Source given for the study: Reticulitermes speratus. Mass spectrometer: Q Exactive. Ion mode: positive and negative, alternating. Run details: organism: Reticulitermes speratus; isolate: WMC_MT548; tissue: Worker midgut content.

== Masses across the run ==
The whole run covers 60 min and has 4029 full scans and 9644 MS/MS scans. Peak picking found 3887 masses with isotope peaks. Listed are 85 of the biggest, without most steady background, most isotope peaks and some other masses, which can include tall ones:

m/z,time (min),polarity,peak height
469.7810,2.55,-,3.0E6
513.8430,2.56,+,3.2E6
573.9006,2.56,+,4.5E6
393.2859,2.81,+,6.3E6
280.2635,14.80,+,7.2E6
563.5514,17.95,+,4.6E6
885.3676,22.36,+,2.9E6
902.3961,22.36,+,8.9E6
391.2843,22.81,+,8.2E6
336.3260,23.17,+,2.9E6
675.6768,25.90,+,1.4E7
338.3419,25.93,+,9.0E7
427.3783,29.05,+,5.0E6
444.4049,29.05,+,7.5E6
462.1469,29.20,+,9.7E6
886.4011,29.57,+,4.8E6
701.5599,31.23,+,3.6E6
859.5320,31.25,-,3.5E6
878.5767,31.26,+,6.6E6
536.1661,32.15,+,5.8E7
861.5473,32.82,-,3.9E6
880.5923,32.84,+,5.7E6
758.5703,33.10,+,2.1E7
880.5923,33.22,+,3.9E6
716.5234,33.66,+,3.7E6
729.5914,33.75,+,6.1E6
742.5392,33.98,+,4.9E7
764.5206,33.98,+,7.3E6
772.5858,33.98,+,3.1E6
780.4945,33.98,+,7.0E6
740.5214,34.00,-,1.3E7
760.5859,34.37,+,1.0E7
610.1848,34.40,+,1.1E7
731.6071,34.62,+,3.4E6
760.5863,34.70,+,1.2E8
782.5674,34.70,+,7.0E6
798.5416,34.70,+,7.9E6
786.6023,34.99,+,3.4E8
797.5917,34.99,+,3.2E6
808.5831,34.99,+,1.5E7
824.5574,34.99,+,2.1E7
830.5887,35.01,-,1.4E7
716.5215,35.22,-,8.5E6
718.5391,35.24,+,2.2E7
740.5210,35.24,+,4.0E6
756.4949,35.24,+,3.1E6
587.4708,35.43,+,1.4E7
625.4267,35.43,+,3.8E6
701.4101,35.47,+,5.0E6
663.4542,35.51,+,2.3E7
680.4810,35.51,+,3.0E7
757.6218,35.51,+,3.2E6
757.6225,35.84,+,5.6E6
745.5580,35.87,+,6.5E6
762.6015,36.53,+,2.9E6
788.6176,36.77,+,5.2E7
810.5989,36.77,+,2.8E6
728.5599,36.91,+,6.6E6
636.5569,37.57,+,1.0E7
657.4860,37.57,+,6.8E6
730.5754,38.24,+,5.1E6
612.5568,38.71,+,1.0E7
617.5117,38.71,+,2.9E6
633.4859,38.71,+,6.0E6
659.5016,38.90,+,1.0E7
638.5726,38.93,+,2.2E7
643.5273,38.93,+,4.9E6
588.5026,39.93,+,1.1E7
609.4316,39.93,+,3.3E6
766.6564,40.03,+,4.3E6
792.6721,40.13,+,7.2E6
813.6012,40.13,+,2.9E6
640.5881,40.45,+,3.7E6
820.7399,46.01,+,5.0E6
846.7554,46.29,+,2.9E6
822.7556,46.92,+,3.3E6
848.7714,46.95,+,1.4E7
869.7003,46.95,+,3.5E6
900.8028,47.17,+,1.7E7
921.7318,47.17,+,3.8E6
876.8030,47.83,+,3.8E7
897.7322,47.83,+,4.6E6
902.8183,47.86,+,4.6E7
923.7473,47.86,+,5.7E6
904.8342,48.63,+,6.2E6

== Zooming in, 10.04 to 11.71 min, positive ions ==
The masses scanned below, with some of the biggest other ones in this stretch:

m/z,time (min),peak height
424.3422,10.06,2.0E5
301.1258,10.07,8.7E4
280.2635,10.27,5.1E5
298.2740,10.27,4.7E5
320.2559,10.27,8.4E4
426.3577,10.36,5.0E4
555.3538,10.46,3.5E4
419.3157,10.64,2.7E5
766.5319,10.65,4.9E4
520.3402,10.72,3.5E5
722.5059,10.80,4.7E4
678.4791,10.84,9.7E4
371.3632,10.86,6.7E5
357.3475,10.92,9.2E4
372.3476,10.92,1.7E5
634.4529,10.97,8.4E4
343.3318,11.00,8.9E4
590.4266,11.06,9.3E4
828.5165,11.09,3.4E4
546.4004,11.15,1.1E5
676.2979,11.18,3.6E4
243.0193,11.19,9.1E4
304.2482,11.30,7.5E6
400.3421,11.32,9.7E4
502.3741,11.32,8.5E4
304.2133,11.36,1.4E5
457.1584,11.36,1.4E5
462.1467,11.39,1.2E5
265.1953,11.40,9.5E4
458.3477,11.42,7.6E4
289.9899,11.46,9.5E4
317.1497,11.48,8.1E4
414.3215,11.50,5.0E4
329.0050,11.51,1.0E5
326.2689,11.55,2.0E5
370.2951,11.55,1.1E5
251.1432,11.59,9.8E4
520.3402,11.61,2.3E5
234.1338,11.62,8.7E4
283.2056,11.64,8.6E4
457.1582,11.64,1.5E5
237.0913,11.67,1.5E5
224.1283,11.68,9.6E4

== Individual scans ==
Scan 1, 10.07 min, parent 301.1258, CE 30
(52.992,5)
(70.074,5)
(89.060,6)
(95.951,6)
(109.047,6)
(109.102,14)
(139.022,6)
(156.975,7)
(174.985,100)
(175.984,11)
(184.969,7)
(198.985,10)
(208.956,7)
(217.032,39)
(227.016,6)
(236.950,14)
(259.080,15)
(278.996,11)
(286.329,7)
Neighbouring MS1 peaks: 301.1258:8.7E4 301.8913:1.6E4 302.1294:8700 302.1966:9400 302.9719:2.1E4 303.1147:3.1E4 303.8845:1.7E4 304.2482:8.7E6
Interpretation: Mass differences fit C3H6 to 259.080. Tentative formulas, best first: C12H22NaO7+, score 0.23; C18H21O2S+, score 0.16.

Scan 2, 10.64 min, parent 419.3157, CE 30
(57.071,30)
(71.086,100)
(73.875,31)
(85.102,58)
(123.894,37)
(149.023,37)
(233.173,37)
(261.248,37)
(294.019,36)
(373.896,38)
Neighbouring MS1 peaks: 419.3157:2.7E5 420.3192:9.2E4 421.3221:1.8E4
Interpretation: Tentatively Maxacalcitol, C=C1C(=CC=C2CCCC3(C)C2CCC3C(C)OCCC(C)(C)O)CC(O)CC1O or a related isomer (C26H42O4, [M+H]+). Class: Benzene and substituted derivatives.
Peaks:
57.071 = C4H9+
71.086 = C5H11+
85.102 = C6H13+
149.023 = C8H5O3+
Structure candidates for C26H42O4 [M+H]+, most likely first:
Maxacalcitol, C=C1C(=CC=C2CCCC3(C)C2CCC3C(C)OCCC(C)(C)O)CC(O)CC1O 0.48
Diisononyl phthalate, CC(C)CCCCCCOC(=O)c1ccccc1C(=O)OCCCCCCC(C)C 0.09
Dinonyl phthalate, CCCCCCCCCOC(=O)c1ccccc1C(=O)OCCCCCCCCC 0.04
something else 0.39

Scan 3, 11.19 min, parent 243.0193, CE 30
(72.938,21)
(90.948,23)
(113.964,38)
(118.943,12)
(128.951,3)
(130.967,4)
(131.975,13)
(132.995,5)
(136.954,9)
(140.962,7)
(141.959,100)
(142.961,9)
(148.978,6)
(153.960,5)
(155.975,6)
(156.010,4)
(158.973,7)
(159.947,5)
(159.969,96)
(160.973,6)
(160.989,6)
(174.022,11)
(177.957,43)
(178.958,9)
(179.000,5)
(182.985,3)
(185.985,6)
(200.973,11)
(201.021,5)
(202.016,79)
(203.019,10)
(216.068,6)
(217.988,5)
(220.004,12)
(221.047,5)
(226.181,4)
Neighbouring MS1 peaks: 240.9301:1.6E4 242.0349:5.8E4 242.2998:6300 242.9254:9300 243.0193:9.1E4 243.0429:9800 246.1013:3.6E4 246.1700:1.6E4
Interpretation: Reads as inorganic or metal-containing ion.

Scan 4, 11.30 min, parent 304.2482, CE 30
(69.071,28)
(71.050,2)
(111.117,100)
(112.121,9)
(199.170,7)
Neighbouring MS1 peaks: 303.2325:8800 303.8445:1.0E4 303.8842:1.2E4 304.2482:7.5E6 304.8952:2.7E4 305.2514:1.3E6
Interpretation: Likely 2,2,4-Trimethyl-1,3-pentadienol diisobutyrate, CC(C)C(=O)OCC(C)(C)C(OC(=O)C(C)C)C(C)C (C16H30O4, [M+NH4]+). Class: Carboxylic acids and derivatives.
Peaks:
69.071 = C5H9+
111.117 = C8H15+
199.170 = C12H23O2+
Structure candidates for C16H30O4 [M+NH4]+, most likely first:
2,2,4-Trimethyl-1,3-pentadienol diisobutyrate, CC(C)C(=O)OCC(C)(C)C(OC(=O)C(C)C)C(C)C 0.87
(3-butanoyloxy-2,2,4-trimethylpentyl) butanoate, CCCC(=O)OCC(C)(C)C(OC(=O)CCC)C(C)C 0.04
something else 0.09

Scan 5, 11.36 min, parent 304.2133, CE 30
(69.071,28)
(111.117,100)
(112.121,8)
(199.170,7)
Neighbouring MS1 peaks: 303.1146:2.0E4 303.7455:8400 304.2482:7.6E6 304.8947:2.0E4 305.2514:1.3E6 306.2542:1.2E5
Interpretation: Unassigned. The spectrum may be mixed.

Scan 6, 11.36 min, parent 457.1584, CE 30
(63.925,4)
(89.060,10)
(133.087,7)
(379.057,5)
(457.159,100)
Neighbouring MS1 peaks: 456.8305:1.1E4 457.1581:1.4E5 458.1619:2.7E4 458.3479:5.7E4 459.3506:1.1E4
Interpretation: C21H26N2NaO8+; most likely C21H26N2O8 as [M+Na]+. No structure assigned. Class: Benzene and substituted derivatives. This ion alone may not settle the call.
Peaks:
89.060 = C4H9O2+
133.087 = C6H13O3+
457.159 = C21H26N2NaO8+ precursor

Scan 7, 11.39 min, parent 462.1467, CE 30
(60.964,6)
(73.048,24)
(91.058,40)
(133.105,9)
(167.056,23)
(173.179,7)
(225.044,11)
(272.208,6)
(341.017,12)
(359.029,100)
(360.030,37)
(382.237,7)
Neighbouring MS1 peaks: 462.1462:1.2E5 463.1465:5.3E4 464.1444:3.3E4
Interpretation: Reads as siloxane background ion.

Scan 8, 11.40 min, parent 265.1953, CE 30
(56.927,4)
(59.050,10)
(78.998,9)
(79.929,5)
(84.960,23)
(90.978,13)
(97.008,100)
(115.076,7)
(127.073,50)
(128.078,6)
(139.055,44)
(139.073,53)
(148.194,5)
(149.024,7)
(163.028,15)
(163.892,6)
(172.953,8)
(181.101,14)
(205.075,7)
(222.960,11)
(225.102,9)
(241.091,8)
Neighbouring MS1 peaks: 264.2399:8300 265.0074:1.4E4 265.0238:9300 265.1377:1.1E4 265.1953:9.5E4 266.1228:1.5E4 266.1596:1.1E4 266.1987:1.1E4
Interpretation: Unassigned.

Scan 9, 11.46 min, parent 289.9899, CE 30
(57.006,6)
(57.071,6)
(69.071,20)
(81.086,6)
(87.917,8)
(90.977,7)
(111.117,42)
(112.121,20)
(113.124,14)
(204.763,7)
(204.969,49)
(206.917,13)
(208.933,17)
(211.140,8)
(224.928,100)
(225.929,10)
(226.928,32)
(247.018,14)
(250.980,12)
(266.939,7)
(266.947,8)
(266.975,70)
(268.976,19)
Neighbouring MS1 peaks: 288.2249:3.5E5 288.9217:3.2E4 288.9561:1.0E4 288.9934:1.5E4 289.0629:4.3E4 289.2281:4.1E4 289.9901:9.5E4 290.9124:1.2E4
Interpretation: Reads as inorganic or metal-containing ion.

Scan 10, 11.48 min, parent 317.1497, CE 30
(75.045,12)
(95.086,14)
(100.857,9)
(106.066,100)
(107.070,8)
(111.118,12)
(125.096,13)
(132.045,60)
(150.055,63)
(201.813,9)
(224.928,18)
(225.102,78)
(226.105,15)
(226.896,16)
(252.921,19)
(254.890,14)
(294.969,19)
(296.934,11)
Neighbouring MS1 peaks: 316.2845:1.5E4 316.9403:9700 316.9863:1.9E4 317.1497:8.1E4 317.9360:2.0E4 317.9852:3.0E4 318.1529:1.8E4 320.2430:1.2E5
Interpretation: Tentative formulas, best first: C17H21N2O4+, score 0.90. Top candidate: [M+H]+ of C17H20N2O4. If C17H21N2O4+: assigned product ions: 225.102 C14H13N2O+, 150.055 C8H8NO2+, 132.045 C8H6NO+, 125.096 C8H13O+, 111.118 C8H15+, 106.066 C7H8N+, 95.086 C7H11+, 75.045 C3H7O2+.

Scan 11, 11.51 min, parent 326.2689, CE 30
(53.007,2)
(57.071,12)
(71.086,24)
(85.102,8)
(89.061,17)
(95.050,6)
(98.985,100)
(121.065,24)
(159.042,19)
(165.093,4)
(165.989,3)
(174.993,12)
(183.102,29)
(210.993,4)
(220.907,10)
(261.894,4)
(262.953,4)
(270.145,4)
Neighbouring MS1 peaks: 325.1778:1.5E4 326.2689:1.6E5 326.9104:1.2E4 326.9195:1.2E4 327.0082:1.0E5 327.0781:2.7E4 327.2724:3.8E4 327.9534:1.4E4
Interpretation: Tentative composition C19H36NO3+. This spectrum alone may not be enough to confirm it. Much of the strong signal is not assigned to this ion.

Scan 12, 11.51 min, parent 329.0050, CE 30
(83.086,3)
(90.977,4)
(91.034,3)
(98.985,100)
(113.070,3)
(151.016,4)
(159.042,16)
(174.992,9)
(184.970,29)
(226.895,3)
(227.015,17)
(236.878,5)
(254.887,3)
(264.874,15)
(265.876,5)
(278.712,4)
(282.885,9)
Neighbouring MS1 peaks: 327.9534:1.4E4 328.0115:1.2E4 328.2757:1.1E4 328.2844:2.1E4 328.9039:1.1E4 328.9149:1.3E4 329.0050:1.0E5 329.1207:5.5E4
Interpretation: Reads as inorganic or metal-containing ion. A better scan would help confirm this. The spectrum may be mixed.

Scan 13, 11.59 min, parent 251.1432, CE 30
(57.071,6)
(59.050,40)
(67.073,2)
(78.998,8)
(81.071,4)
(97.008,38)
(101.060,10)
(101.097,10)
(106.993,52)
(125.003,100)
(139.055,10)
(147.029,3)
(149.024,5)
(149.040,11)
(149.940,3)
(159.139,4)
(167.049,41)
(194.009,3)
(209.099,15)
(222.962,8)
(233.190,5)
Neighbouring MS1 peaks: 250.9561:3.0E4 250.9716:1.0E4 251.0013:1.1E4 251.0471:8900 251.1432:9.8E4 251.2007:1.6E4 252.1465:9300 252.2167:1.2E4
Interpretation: No annotation.

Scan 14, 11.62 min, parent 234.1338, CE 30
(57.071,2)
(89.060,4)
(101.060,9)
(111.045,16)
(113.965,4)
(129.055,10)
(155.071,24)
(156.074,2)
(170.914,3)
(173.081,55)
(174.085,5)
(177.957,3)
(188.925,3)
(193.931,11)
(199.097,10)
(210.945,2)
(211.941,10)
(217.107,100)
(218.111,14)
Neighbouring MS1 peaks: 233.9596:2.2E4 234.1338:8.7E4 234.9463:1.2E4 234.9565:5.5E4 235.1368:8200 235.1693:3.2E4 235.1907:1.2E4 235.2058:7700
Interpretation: Likely Lactone G (AA-DEG), O=C1CCCCC(=O)OCCOCCO1 or a close isomer (C10H16O5, [M+NH4]+).
Peaks:
101.060 = C5H9O2+
111.045 = C6H7O2+
129.055 = C6H9O3+
155.071 = C8H11O3+
173.081 = C8H13O4+
199.097 = C10H15O4+
217.107 = C10H17O5+
Structure candidates for C10H16O5 [M+NH4]+, most likely first:
Lactone G (AA-DEG), O=C1CCCCC(=O)OCCOCCO1 0.42
something else 0.58

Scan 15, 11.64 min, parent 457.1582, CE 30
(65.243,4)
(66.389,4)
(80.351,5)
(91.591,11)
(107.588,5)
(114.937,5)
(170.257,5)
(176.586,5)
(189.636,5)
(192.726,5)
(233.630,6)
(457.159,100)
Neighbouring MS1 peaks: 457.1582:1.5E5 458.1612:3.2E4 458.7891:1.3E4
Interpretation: The ion is C21H26N2NaO8+. This ion alone may not settle the call.

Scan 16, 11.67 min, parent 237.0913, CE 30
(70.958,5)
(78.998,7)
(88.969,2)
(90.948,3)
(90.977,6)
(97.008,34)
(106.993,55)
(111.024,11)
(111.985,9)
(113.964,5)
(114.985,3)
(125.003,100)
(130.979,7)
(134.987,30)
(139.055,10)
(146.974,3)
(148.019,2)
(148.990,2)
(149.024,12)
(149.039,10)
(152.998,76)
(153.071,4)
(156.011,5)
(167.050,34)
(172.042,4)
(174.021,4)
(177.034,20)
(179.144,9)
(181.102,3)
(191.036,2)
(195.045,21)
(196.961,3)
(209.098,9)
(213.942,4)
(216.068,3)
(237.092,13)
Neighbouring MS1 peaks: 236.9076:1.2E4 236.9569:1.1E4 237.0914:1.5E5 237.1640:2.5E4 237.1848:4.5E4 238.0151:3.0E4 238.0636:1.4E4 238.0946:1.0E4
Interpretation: Mass differences fit C3H6 to 195.045.

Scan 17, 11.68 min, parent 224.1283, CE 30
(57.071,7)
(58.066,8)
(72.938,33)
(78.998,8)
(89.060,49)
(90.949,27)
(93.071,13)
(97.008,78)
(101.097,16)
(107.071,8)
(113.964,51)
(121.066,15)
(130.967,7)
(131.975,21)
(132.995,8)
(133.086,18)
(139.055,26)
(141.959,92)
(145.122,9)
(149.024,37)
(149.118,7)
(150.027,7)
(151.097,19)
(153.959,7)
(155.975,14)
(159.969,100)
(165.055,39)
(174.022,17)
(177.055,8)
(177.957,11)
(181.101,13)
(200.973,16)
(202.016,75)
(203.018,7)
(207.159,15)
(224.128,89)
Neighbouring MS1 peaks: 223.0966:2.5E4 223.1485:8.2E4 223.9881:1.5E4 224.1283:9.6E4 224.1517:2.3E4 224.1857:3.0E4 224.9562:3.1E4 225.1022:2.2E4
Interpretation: Tentative composition C12H18NO3+. This spectrum alone may not be enough to confirm it. Much of the strong signal is not assigned to this ion.

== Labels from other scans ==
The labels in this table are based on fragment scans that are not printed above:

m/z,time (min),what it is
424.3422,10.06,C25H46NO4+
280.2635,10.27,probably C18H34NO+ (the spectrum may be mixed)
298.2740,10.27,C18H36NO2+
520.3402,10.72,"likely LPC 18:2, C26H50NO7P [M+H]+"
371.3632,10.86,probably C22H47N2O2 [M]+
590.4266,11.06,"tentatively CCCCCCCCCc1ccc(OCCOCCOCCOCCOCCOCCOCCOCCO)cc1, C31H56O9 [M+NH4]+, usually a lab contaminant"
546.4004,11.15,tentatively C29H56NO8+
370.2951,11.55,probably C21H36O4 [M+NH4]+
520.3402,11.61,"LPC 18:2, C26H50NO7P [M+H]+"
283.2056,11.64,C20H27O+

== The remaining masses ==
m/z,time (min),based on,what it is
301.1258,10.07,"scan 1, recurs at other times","unassigned (perhaps background, or a peak's tail)"
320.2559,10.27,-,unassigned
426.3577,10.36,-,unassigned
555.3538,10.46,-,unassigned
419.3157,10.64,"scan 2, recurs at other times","tentatively Maxacalcitol or an isomer, C26H42O4 [M+H]+ (perhaps background, or a peak's tail)"
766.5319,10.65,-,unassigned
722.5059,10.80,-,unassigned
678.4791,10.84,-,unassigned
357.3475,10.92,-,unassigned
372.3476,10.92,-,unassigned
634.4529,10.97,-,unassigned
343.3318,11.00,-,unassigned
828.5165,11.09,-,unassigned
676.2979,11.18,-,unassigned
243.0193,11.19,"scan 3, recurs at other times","probably an inorganic or metal-containing ion (perhaps background, or a peak's tail)"
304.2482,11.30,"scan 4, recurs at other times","likely 2,2,4-Trimethyl-1,3-pentadienol diisobutyrate, C16H30O4 [M+NH4]+, usually a lab contaminant (perhaps background, or a peak's tail)"
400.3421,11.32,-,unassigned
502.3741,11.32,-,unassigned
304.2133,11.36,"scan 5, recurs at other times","unassigned (perhaps background, or a peak's tail)"
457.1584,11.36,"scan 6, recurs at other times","probably C21H26N2O8 [M+Na]+ (perhaps background, or a peak's tail)"
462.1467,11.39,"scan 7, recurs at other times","probably a siloxane background ion (perhaps background, or a peak's tail)"
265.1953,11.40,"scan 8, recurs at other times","unassigned (perhaps background, or a peak's tail)"
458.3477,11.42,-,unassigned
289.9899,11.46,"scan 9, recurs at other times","probably an inorganic or metal-containing ion (perhaps background, or a peak's tail)"
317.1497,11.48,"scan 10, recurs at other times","unassigned (perhaps background, or a peak's tail)"
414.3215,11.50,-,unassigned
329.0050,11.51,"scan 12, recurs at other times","probably an inorganic or metal-containing ion (perhaps background, or a peak's tail)"
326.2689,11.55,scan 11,tentatively C19H36NO3+ (the spectrum may be mixed)
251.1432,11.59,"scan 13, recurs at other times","unassigned (perhaps background, or a peak's tail)"
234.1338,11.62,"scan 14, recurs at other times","likely Lactone G (AA-DEG) or an isomer, C10H16O5 [M+NH4]+, usually a lab contaminant (perhaps background, or a peak's tail)"
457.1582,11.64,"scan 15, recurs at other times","probably C21H26N2NaO8+ (perhaps background, or a peak's tail)"
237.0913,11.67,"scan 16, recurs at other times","unassigned (perhaps background, or a peak's tail)"
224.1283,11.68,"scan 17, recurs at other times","tentatively C12H18NO3+ (the spectrum may be mixed) (perhaps background, or a peak's tail)"